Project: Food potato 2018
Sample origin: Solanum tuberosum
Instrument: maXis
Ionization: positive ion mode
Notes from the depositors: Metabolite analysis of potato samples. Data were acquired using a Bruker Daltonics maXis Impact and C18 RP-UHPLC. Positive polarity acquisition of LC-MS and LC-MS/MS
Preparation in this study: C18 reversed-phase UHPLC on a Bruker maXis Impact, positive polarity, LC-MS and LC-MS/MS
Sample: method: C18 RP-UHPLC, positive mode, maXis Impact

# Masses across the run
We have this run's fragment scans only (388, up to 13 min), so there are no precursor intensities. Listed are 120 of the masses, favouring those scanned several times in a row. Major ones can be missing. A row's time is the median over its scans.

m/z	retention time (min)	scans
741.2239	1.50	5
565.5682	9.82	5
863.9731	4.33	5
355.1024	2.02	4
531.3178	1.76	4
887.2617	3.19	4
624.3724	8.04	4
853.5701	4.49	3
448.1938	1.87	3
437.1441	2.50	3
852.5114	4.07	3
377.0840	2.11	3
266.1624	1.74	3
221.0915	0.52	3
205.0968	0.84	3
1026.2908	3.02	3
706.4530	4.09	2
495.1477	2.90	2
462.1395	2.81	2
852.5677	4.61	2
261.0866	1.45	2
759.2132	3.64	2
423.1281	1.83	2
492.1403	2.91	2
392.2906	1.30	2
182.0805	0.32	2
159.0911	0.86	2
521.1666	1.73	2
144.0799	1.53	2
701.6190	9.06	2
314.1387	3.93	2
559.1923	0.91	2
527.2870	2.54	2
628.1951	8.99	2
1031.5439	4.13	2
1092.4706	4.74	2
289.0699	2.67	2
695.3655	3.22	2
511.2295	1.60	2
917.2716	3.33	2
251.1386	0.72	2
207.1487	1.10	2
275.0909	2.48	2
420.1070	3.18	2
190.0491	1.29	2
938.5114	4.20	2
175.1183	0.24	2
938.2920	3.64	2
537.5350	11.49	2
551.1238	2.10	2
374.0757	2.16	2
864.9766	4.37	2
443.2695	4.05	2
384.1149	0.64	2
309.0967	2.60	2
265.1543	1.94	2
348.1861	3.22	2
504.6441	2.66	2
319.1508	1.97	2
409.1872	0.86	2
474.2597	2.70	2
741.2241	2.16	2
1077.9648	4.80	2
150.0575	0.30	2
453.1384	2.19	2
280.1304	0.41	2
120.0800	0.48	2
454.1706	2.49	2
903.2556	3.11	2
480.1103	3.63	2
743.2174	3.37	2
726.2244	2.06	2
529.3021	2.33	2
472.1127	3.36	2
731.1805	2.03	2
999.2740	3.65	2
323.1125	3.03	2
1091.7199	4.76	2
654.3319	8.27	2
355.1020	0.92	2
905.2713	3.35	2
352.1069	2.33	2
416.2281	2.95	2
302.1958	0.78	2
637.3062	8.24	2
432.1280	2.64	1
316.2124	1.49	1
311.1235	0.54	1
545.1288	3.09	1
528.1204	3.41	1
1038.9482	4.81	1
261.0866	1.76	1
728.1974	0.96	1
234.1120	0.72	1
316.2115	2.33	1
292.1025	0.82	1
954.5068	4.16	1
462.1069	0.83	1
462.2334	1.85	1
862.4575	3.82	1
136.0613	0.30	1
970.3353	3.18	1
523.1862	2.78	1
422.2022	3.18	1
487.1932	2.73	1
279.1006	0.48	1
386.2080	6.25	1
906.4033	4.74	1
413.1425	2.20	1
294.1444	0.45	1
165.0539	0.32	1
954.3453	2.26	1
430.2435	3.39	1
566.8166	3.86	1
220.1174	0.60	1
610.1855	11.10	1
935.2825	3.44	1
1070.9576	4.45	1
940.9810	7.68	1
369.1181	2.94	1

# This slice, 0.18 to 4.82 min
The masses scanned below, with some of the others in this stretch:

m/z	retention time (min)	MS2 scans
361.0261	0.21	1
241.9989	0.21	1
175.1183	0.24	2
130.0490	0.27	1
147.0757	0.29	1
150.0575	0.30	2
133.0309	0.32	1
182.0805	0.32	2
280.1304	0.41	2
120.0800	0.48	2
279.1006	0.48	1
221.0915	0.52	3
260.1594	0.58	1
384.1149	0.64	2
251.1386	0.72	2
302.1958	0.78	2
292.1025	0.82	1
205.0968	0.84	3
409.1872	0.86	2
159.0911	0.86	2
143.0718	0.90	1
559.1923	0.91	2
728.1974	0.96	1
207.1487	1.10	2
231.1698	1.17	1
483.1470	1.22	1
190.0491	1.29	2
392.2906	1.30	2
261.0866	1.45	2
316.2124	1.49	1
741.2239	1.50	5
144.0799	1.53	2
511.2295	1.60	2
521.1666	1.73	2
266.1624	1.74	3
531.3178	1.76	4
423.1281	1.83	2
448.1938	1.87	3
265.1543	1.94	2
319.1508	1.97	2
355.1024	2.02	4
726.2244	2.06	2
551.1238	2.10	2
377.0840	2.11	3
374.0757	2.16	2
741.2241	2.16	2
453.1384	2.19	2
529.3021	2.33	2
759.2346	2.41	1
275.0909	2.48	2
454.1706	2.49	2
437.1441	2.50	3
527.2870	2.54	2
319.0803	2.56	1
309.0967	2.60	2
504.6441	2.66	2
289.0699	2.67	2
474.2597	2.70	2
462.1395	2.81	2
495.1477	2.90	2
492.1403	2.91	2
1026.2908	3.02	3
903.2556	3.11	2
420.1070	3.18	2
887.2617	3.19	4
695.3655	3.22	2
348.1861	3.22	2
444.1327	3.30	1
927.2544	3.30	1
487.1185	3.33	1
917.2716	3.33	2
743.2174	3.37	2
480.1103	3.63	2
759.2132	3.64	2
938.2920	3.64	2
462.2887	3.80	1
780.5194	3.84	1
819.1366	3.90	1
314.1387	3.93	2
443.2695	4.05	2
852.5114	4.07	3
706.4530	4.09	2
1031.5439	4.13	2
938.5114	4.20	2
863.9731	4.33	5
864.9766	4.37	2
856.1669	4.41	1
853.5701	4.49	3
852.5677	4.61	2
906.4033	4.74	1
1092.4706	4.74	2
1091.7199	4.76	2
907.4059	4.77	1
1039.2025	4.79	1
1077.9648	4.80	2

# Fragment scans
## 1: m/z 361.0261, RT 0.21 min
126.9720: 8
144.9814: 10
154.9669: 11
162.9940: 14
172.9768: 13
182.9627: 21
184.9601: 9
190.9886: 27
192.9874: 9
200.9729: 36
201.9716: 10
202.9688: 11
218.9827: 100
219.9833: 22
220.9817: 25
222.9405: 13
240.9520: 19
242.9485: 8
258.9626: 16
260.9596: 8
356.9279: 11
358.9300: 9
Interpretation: Likely inorganic or metal-containing ion. Confidence 0.80.

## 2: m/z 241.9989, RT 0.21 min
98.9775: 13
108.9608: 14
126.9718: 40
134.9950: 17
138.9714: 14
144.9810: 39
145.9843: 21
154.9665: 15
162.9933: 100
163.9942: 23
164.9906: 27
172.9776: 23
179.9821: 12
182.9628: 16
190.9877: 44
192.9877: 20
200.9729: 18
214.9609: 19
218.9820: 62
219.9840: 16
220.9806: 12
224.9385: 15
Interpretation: Likely inorganic or metal-containing ion. Confidence 0.80.

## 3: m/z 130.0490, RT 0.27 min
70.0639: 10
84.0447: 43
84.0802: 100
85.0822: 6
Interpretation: Best ion formula, uncertain: C5H8NO3+. Some main peaks are unassigned, so the spectrum may be mixed.

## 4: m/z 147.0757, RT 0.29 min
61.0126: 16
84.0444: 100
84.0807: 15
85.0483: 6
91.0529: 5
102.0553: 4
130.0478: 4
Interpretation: Likely Glutamine, NC(=O)CCC(N)C(=O)O (C5H10N2O3, [M+H]+). Confidence 0.84.
Annotated peaks: m/z 84.0444 C4H6NO+ (loss of CH5NO2) | m/z 102.0553 C4H8NO2+ (loss of CH3NO)
Candidates for C5H10N2O3 [M+H]+, with the chance of each: 0.84 Glutamine, NC(=O)CCC(N)C(=O)O | 0.16 not listed

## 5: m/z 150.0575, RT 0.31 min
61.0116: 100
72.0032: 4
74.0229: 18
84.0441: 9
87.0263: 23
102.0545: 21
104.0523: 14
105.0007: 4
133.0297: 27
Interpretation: [M+H]+ of C5H11NO2S: Methionine, CSCCC(N)C(=O)O. Confidence 0.96.
Annotated peaks: m/z 61.0116 C2H5S+ (loss of C3H7NO2) | m/z 74.0229 C2H4NO2+ (loss of C3H8S) | m/z 84.0441 C4H6NO+ | m/z 87.0263 C4H7S+ (loss of CH5NO2) | m/z 102.0545 C4H8NO2+ (loss of CH4S) | m/z 104.0523 C4H10NS+ (loss of CH2O2) | m/z 105.0007 C3H5O2S+ (loss of C2H7N)
Candidates for C5H11NO2S [M+H]+, with the chance of each: 0.96 Methionine, CSCCC(N)C(=O)O | 0.04 not listed

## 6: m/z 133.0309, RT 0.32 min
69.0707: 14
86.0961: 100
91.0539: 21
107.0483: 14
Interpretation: Comes out with scan 5, and the two masses fit one molecule, C5H11NO2S, as [M+H]+ there and [M+H-NH3]+ here. From this scan alone: By mass alone: 69.0707 C5H9+. No formula scored well. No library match.

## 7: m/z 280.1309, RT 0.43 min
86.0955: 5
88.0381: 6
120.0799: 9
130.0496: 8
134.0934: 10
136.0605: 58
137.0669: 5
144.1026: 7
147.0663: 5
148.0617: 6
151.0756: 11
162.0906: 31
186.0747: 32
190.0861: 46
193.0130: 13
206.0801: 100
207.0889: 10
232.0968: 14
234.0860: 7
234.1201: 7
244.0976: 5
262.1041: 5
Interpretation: By mass alone: 130.0496 C5H8NO3+, 120.0799 C8H10N+, 88.0381 C3H6NO2+. No formula scored well. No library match.

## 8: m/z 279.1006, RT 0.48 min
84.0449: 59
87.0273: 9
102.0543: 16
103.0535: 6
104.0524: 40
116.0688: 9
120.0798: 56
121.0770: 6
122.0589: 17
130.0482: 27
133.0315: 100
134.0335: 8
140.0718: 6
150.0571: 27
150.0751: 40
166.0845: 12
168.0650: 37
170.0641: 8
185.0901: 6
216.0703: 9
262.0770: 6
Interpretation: Likely gamma-Glutamylmethionine, CSCCC(NC(=O)CCC(N)C(=O)O)C(=O)O (C10H18N2O5S, [M+H]+). Confidence 0.76.
Annotated peaks: m/z 84.0449 C4H6NO+ | m/z 102.0543 C4H8NO2+ (piece *CCC(N)C(=O)O) | m/z 103.0535 C8H7+ | m/z 104.0524 C4H10NS+ | m/z 116.0688 C5H10NO2+ | m/z 120.0798 C8H10N+ | m/z 122.0589 C7H8NO+ | m/z 130.0482 C5H8NO3+ (piece *C(=O)CCC(N)C(=O)O) | m/z 133.0315 C5H9O2S+ (piece *C(CCSC)C(=O)O) | m/z 150.0571 C5H12NO2S+ (piece *NC(CCSC)C(=O)O) | m/z 150.0751 C5H12NO4+ | m/z 166.0845 C9H12NO2+ | m/z 168.0650 C8H10NO3+ | m/z 185.0901 C8H13N2O3+ (loss of C2H6O2S)
Candidates for C10H18N2O5S [M+H]+, with the chance of each: 0.76 gamma-Glutamylmethionine, CSCCC(NC(=O)CCC(N)C(=O)O)C(=O)O | 0.24 not listed

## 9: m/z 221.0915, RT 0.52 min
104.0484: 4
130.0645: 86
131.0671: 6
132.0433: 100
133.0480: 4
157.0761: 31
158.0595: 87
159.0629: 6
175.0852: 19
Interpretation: Tentatively Oxindolylalanine, NC(CC1C(=O)Nc2ccccc21)C(=O)O (C11H12N2O3, [M+H]+). Confidence 0.56.
Annotated peaks: m/z 104.0484 C7H6N+ | m/z 130.0645 C9H8N+ (loss of C2H5NO3) | m/z 132.0433 C8H6NO+ (loss of C3H7NO2) | m/z 157.0761 C10H9N2+ (loss of CH2O2 + H2O) | m/z 158.0595 C10H8NO+ (loss of CH5NO2) | m/z 175.0852 C10H11N2O+ (loss of CH2O2)
Candidates for C11H12N2O3 [M+H]+, with the chance of each: 0.56 Oxindolylalanine, NC(CC1C(=O)Nc2ccccc21)C(=O)O | 0.03 2-amino-3-(3-hydroxyindol-3-yl)propanoic acid, NC(CC1(O)C=Nc2ccccc21)C(=O)O | 0.03 NC1CC2(O)C(O)c3ccccc3N2C1=O (in silico) | 0.38 not listed

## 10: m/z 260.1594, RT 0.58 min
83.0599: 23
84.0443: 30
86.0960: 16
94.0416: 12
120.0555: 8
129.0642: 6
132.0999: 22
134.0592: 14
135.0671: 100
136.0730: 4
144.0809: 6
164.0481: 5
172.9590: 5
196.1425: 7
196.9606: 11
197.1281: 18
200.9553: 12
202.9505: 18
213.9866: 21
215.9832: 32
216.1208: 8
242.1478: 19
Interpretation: Losses from the precursor: H2O to 242.1478. By mass alone: 86.0960 C5H12N+, 84.0443 C4H6NO+, 83.0599 C4H7N2+. Commonly read as 86.0960 (leucine or isoleucine immonium), 84.0443 (glutamate or glutamine fragment), though other structures fit. No formula scored well. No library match.

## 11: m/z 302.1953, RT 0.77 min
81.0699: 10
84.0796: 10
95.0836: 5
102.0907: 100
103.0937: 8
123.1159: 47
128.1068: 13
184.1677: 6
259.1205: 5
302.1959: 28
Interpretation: Tentatively CC1(C)CC(OC(=O)CCC(=O)O)CC(C)(C)N1CCO (C15H27NO5, [M+H]+). Confidence 0.66.
Annotated peaks: m/z 81.0699 C6H9+ | m/z 84.0796 C5H10N+ | m/z 102.0907 C5H12NO+ | m/z 123.1159 C9H15+ | m/z 128.1068 C7H14NO+ | m/z 184.1677 C11H22NO+ | m/z 302.1959 precursor
Candidates for C15H27NO5 [M+H]+, with the chance of each: 0.66 CC1(C)CC(OC(=O)CCC(=O)O)CC(C)(C)N1CCO | 0.05 CC1(C)CC(O)CC(C)(C)N1CCOC(=O)CCC(=O)O | 0.04 CCON1C(C)(C)CC(OC(=O)CCC(=O)O)CC1(C)C | 0.03 CC(O)N1C(C)(C)CC(OC(=O)CCC(=O)O)CC1(C)C | 0.22 not listed

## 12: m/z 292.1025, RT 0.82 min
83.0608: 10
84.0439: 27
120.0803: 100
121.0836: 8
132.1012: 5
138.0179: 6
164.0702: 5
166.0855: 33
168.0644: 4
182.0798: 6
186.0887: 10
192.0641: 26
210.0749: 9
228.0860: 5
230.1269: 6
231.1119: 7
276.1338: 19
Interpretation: C11H18NO8+; most likely C11H17NO8 as [M+H]+. No structure assigned. A better scan would help confirm this. Confidence 0.93.
Annotated peaks: m/z 84.0439 C4H6NO+ | m/z 120.0803 C8H10N+ | m/z 132.1012 C6H14NO2+ | m/z 138.0179 C6H4NO3+ | m/z 164.0702 C9H10NO2+ | m/z 166.0855 C9H12NO2+ | m/z 168.0644 C8H10NO3+ | m/z 182.0798 C9H12NO3+ | m/z 192.0641 C10H10NO3+ | m/z 210.0749 C10H12NO4+ | m/z 228.0860 C10H14NO5+ (loss of CH2O2 + H2O)
Candidates for C11H17NO8 [M+H]+, with the chance of each: 0.09 CC(C)C(NC(=O)CC(O)(CC(=O)O)C(=O)O)C(=O)O (in silico) | 0.07 CC(C)C(NC(=O)C(O)(CC(=O)O)CC(=O)O)C(=O)O (in silico) | 0.84 not listed

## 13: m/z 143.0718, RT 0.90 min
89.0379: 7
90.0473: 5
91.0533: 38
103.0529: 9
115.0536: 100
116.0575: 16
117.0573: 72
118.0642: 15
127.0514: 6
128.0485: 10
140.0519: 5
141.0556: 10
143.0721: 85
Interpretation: By mass alone: 128.0485 C9H6N+, 115.0536 C9H7+, 89.0379 C7H5+. No formula scored well. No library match.

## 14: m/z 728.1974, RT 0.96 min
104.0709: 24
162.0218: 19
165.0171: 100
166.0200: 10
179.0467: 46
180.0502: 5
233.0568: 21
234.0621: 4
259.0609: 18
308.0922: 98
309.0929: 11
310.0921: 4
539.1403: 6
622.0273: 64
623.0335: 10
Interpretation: C30H38N3O16S+; most likely C30H37N3O16S as [M+H]+. No structure assigned. Confidence 0.77. Class: Carboxylic acids and derivatives.
Annotated peaks: m/z 104.0709 C4H10NO2+ | m/z 162.0218 C5H8NO3S+ | m/z 165.0171 C8H5O4+ | m/z 179.0467 C5H11N2O3S+

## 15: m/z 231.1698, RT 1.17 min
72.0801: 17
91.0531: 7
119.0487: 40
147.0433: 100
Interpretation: Composition C11H23N2O3+; not identified further. A better scan would help confirm this. Some main peaks are unassigned, so the spectrum may be mixed.

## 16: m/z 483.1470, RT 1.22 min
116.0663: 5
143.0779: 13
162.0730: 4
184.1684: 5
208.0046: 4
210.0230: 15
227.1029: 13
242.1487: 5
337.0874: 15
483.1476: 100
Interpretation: Composition C20H28NaO12+; not identified further. Another ion of the same compound would help confirm this.

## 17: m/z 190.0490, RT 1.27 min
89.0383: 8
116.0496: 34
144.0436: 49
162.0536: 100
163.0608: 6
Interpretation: Likely Kynurenic acid, O=C(O)c1cc(=O)c2ccccc2[nH]1 (C10H7NO3, [M+H]+). Confidence 0.79. Class: Quinolines and derivatives.
Annotated peaks: m/z 89.0383 C7H5+ | m/z 116.0496 C8H6N+ (loss of C2H2O3) | m/z 144.0436 C9H6NO+ (loss of CH2O2) | m/z 162.0536 C9H8NO2+ (loss of CO)
Candidates for C10H7NO3 [M+H]+, with the chance of each: 0.79 Kynurenic acid, O=C(O)c1cc(=O)c2ccccc2[nH]1 | 0.05 8-hydroxy-2-quinolinecarboxylic acid, O=C(O)c1ccc2cccc(O)c2n1 | 0.16 not listed

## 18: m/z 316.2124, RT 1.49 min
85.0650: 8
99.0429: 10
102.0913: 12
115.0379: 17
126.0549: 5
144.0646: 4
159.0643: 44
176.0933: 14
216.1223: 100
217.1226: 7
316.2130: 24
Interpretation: Tentatively COC(=O)CCC(=O)OCCN1C(C)(C)CC(O)CC1(C)C (C16H29NO5, [M+H]+). Confidence 0.64.
Annotated peaks: m/z 85.0650 C5H9O+ | m/z 99.0429 C5H7O2+ | m/z 102.0913 C5H12NO+ | m/z 115.0379 C5H7O3+ | m/z 126.0549 C6H8NO2+ | m/z 144.0646 C6H10NO3+ | m/z 159.0643 C7H11O4+ | m/z 216.1223 C10H18NO4+ | m/z 217.1226 C14H17O2+ | m/z 316.2130 precursor
Candidates for C16H29NO5 [M+H]+, with the chance of each: 0.64 COC(=O)CCC(=O)OCCN1C(C)(C)CC(O)CC1(C)C | 0.06 C=C(CC(=O)OC)OOCCN1C(C)(C)CC(O)CC1(C)C | 0.03 COC(=O)CCC(=O)OCCN1C(C)(C)CCC(O)C1(C)C | 0.27 not listed

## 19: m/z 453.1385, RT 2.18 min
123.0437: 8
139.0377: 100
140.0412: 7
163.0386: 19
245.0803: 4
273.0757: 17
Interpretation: C21H25O11+; most likely C21H24O11 as [M+H]+. No structure assigned. Confidence 0.97.
Annotated peaks: m/z 123.0437 C7H7O2+ | m/z 139.0377 C7H7O3+ | m/z 163.0386 C9H7O3+ | m/z 245.0803 C14H13O4+ | m/z 273.0757 C15H13O5+
Candidates for C21H24O11 [M+H]+, with the chance of each: 0.26 Catechin-5-O-glucoside, OCC1OC(Oc2cc(O)cc3c2CC(O)C(c2ccc(O)c(O)c2)O3)C(O)C(O)C1O | 0.13 Catechin 7-O-glucopyranoside, OCC1OC(Oc2cc(O)c3c(c2)OC(c2ccc(O)c(O)c2)C(O)C3)C(O)C(O)C1O | 0.06 Catechin 3'-glucoside, OCC1OC(Oc2cc(C3Oc4cc(O)cc(O)c4CC3O)ccc2O)C(O)C(O)C1O | 0.05 Catechin 4'-O-glucopyranoside, OCC1OC(Oc2ccc(C3Oc4cc(O)cc(O)c4CC3O)cc2O)C(O)C(O)C1O | 0.05 OCC1OC(CO)(OC2Cc3c(O)cc(O)cc3OC2c2ccc(O)c(O)c2)C(O)C1O | 0.45 not listed

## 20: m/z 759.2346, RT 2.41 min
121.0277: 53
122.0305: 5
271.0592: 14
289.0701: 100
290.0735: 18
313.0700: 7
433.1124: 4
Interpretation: C33H43O20+; most likely C33H42O20 as [M+H]+. No structure assigned. Confidence 0.99.
Annotated peaks: m/z 121.0277 C7H5O2+ | m/z 271.0592 C15H11O5+ | m/z 289.0701 C15H13O6+ | m/z 313.0700 C17H13O6+ | m/z 433.1124 C21H21O10+

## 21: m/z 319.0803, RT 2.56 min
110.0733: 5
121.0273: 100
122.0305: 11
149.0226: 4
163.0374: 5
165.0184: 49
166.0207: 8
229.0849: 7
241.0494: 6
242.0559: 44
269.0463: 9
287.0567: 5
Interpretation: C16H15O7+; most likely C16H14O7 as [M+H]+. No structure assigned. Confidence 0.91.
Annotated peaks: m/z 121.0273 C7H5O2+ | m/z 149.0226 C8H5O3+ | m/z 163.0374 C9H7O3+ | m/z 165.0184 C8H5O4+ | m/z 229.0849 C14H13O3+ (loss of C2H2O4) | m/z 241.0494 C14H9O4+ (loss of C2H6O3)

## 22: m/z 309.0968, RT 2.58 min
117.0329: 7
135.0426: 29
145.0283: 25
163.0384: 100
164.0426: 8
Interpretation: Composition C15H17O7+; not identified further. Confidence 1.00.
Annotated peaks: m/z 117.0329 C8H5O+ | m/z 135.0426 C8H7O2+ | m/z 145.0283 C9H5O2+ | m/z 163.0384 C9H7O3+

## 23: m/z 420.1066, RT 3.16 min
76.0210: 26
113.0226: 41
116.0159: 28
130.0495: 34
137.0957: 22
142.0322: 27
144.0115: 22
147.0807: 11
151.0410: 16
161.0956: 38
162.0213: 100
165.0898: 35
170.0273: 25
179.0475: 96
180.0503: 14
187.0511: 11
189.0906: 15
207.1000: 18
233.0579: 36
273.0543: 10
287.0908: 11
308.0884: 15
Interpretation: C15H22N3O9S+; most likely C15H21N3O9S as [M+H]+. No structure assigned. Confidence 0.89.
Annotated peaks: m/z 76.0210 C2H6NS+ | m/z 113.0226 C5H5O3+ | m/z 116.0159 C4H6NOS+ | m/z 130.0495 C5H8NO3+ | m/z 137.0957 C9H13O+ | m/z 142.0322 C6H8NOS+ | m/z 144.0115 C5H6NO2S+ | m/z 147.0807 C10H11O+ | m/z 151.0410 C5H11O3S+ | m/z 161.0956 C11H13O+ | m/z 162.0213 C5H8NO3S+ | m/z 165.0898 C10H13O2+ | m/z 187.0511 C7H11N2O2S+ | m/z 189.0906 C12H13O2+ | m/z 207.1000 C12H15O3+ | m/z 233.0579 C8H13N2O4S+ | m/z 273.0543 C10H13N2O5S+

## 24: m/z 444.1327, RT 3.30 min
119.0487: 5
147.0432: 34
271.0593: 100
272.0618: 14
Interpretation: No formula scored well. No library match.

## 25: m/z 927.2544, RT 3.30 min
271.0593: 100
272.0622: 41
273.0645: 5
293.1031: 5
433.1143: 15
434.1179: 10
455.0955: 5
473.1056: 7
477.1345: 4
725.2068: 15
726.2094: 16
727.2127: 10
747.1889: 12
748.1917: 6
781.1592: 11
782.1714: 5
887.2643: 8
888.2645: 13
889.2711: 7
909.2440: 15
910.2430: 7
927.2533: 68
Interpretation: C42H48NaO22+; most likely C42H48O22 as [M+Na]+. No structure assigned. Another ion of the same compound would help confirm this. Confidence 0.79.
Annotated peaks: m/z 271.0593 C15H11O5+ | m/z 781.1592 C35H34NaO19+ | m/z 909.2440 C42H46NaO21+ (loss of H2O) | m/z 927.2533 precursor

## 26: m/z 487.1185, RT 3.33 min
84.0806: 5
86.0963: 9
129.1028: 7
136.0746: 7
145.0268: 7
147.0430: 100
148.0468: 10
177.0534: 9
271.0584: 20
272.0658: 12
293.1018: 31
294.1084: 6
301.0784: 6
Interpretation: By mass alone: 129.1028 C6H13N2O+, 86.0963 C5H12N+, 84.0806 C5H10N+. Formula candidates: C19H23N2O13+ 0.34. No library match.

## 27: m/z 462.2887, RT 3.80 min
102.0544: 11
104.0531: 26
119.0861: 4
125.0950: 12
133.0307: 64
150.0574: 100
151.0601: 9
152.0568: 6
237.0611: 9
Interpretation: Best ion formula, uncertain: C23H44NO6S+. Confidence 0.52.
Annotated peaks: m/z 102.0544 C4H8NO2+ | m/z 104.0531 C4H10NS+ | m/z 119.0861 C9H11+ | m/z 125.0950 C8H13O+ | m/z 133.0307 C5H9O2S+ | m/z 150.0574 C5H12NO2S+

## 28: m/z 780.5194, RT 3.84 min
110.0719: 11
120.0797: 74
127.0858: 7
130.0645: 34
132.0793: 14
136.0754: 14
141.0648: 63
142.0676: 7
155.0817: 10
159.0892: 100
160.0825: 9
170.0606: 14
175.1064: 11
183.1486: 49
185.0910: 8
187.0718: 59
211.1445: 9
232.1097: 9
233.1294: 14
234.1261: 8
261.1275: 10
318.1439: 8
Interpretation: By mass alone: 130.0645 C9H8N+. Commonly read as 130.0645 (indole methylene), though other structures fit. No formula scored well. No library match.

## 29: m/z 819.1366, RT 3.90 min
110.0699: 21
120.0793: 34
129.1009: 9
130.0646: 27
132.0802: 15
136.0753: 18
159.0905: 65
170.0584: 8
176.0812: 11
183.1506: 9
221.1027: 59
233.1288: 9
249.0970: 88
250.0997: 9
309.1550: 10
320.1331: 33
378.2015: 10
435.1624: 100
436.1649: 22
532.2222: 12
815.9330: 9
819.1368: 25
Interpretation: By mass alone: 159.0905 C10H11N2+, 132.0802 C9H10N+, 130.0646 C9H8N+. Commonly read as 159.0905 (tryptophan immonium), 130.0646 (indole methylene), though other structures fit. No formula scored well. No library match.

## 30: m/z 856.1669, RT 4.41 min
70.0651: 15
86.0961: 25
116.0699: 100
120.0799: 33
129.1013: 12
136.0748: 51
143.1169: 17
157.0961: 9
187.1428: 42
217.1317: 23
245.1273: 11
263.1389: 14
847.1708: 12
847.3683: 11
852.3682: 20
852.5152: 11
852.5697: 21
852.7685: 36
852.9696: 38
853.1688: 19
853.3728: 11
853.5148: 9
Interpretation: By mass alone: 120.0799 C8H10N+, 116.0699 C5H10NO2+, 86.0961 C5H12N+, 70.0651 C4H8N+. Commonly read as 120.0799 (phenylalanine immonium), 86.0961 (leucine or isoleucine immonium), 70.0651 (proline immonium), though other structures fit. No formula scored well. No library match.

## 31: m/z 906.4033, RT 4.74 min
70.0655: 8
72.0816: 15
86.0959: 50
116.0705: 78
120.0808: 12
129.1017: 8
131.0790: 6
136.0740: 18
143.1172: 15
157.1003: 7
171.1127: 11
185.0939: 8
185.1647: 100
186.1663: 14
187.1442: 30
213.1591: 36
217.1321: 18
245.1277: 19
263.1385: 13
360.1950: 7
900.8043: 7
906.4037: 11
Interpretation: By mass alone: 157.1003 C12H13+, 120.0808 C8H10N+, 116.0705 C5H10NO2+, 86.0959 C5H12N+, 72.0816 C4H10N+, 70.0655 C4H8N+. Commonly read as 86.0959 (leucine or isoleucine immonium), though other structures fit. No formula scored well. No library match.

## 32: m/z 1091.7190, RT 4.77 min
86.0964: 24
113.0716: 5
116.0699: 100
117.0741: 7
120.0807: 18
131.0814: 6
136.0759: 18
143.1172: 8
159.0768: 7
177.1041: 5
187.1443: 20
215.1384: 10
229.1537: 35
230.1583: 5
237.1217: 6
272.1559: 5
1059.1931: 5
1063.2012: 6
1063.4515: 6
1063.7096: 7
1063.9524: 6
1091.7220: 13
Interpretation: By mass alone: 136.0759 C8H10NO+, 120.0807 C8H10N+, 116.0699 C5H10NO2+, 86.0964 C5H12N+. Commonly read as 136.0759 (tyrosine immonium), 120.0807 (phenylalanine immonium), 86.0964 (leucine or isoleucine immonium), though other structures fit. No formula scored well. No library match.

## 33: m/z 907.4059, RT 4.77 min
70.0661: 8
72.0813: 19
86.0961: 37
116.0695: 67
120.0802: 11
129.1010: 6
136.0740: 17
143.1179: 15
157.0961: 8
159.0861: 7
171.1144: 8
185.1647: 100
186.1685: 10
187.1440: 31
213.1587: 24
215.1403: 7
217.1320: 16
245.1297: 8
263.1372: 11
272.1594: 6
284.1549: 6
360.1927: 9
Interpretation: By mass alone: 143.1179 C7H15N2O+, 120.0802 C8H10N+, 116.0695 C5H10NO2+, 86.0961 C5H12N+, 72.0813 C4H10N+, 70.0661 C4H8N+. Commonly read as 86.0961 (leucine or isoleucine immonium), though other structures fit. No formula scored well. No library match.

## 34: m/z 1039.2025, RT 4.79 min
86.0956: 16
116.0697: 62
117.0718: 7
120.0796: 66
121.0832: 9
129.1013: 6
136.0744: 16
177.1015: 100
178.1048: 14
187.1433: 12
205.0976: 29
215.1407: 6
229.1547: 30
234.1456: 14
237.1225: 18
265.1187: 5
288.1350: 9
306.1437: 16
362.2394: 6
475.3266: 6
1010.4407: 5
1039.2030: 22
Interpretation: By mass alone: 116.0697 C5H10NO2+, 86.0956 C5H12N+. Commonly read as 86.0956 (leucine or isoleucine immonium), though other structures fit. No formula scored well. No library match.

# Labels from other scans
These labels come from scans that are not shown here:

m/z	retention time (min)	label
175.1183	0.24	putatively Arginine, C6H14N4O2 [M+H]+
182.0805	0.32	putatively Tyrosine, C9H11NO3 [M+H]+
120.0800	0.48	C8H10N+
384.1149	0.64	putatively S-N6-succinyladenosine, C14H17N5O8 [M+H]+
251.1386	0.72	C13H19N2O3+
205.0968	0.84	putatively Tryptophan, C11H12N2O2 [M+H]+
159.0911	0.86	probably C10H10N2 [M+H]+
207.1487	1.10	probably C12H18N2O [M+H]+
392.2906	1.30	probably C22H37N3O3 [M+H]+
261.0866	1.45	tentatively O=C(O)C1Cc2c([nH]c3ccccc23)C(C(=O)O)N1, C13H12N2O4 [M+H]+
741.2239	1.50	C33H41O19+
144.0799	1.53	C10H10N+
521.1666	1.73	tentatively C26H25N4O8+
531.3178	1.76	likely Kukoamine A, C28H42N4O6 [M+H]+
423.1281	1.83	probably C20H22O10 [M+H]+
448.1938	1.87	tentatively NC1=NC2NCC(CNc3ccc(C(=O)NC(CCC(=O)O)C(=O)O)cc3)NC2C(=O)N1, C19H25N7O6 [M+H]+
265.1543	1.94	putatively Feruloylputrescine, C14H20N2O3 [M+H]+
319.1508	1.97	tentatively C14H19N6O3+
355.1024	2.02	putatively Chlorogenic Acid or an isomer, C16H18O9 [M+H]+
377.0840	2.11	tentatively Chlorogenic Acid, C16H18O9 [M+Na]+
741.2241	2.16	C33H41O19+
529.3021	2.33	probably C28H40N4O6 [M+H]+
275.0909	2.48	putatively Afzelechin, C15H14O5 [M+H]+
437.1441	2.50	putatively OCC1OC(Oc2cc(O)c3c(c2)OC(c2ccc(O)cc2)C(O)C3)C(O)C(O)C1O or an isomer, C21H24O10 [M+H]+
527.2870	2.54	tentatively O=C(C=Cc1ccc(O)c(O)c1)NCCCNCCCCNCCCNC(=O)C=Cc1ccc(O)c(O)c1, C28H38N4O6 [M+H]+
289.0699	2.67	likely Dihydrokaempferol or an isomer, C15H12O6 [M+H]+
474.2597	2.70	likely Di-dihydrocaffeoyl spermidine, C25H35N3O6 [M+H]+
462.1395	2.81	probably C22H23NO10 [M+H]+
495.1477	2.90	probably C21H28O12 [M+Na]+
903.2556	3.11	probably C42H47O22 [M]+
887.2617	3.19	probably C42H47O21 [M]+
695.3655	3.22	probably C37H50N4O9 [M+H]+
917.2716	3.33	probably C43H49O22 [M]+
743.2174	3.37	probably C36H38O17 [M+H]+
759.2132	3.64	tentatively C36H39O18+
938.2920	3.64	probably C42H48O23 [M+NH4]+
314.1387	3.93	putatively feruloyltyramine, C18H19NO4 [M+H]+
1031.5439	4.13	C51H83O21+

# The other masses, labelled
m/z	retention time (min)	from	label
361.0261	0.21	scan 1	probably an inorganic or metal-containing ion
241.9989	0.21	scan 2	probably an inorganic or metal-containing ion
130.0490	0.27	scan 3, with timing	probably [M+H-NH3]+ of the molecule that gives 147.0757 (likely Glutamine)
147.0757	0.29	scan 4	likely Glutamine, C5H10N2O3 [M+H]+
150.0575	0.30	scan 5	Methionine, C5H11NO2S [M+H]+
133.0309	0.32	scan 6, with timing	probably [M+H-NH3]+ of the molecule that gives 150.0575 (Methionine)
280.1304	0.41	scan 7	not assigned
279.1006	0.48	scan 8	likely gamma-Glutamylmethionine, C10H18N2O5S [M+H]+
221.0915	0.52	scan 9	tentatively Oxindolylalanine, C11H12N2O3 [M+H]+
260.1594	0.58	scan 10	not assigned
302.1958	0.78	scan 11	tentatively CC1(C)CC(OC(=O)CCC(=O)O)CC(C)(C)N1CCO, C15H27NO5 [M+H]+, usually a lab contaminant
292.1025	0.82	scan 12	probably C11H17NO8 [M+H]+
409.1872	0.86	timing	probably [2M+H]+ of the molecule that gives 205.0968 (putatively Tryptophan)
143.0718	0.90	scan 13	not assigned
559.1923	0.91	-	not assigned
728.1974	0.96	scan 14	probably C30H37N3O16S [M+H]+
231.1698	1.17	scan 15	probably C11H23N2O3+ (the spectrum may be mixed)
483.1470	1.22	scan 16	probably C20H28NaO12+
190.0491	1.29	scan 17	likely Kynurenic acid, C10H7NO3 [M+H]+
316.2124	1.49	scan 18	tentatively COC(=O)CCC(=O)OCCN1C(C)(C)CC(O)CC1(C)C, C16H29NO5 [M+H]+, usually a lab contaminant
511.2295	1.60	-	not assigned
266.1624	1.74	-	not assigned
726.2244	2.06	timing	probably [2M+NH4]+ of the molecule that gives 355.1024 (putatively Chlorogenic Acid or an isomer)
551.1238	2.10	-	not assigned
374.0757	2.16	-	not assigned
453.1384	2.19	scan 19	probably C21H24O11 [M+H]+
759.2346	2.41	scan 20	probably C33H42O20 [M+H]+
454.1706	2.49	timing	probably [M+NH4]+ of the molecule that gives 437.1441 (C21H24O10)
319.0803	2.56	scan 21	probably C16H14O7 [M+H]+
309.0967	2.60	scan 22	C15H17O7+
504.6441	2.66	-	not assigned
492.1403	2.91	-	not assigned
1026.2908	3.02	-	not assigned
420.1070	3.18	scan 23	probably C15H21N3O9S [M+H]+
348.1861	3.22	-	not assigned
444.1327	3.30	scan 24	not assigned
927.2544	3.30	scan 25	probably C42H48O22 [M+Na]+
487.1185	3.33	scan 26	not assigned
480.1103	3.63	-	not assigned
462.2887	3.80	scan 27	tentatively C23H44NO6S+
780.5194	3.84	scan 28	not assigned
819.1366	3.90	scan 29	not assigned
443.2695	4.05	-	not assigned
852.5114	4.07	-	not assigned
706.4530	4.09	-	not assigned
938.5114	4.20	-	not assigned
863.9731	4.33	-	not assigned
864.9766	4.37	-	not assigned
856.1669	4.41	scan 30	not assigned
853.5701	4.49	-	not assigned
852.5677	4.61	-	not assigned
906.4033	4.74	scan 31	not assigned
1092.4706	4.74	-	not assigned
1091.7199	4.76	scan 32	not assigned
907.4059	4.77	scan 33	not assigned
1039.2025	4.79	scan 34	not assigned
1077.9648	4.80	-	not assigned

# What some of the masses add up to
- At 0.29 min, 2 masses probably come from one molecule, likely Glutamine (C5H10N2O3): 147.0757 [M+H]+ and 130.0490 [M+H-NH3]+.
- At 0.30 min, 2 masses probably come from one molecule, Methionine (C5H11NO2S): 150.0575 [M+H]+ and 133.0309 [M+H-NH3]+.
- At 0.84 min, 2 masses probably come from one molecule, putatively Tryptophan (C11H12N2O2): 205.0968 [M+H]+ and 409.1872 [2M+H]+.
- At 2.02 min, 2 masses probably come from one molecule, putatively Chlorogenic Acid or an isomer (C16H18O9): 355.1024 [M+H]+ and 726.2244 [2M+NH4]+.
- At 2.50 min, 2 masses probably come from one molecule, putatively OCC1OC(Oc2cc(O)c3c(c2)OC(c2ccc(O)cc2)C(O)C3)C(O)C(O)C1O or an isomer (C21H24O10): 437.1441 [M+H]+ and 454.1706 [M+NH4]+.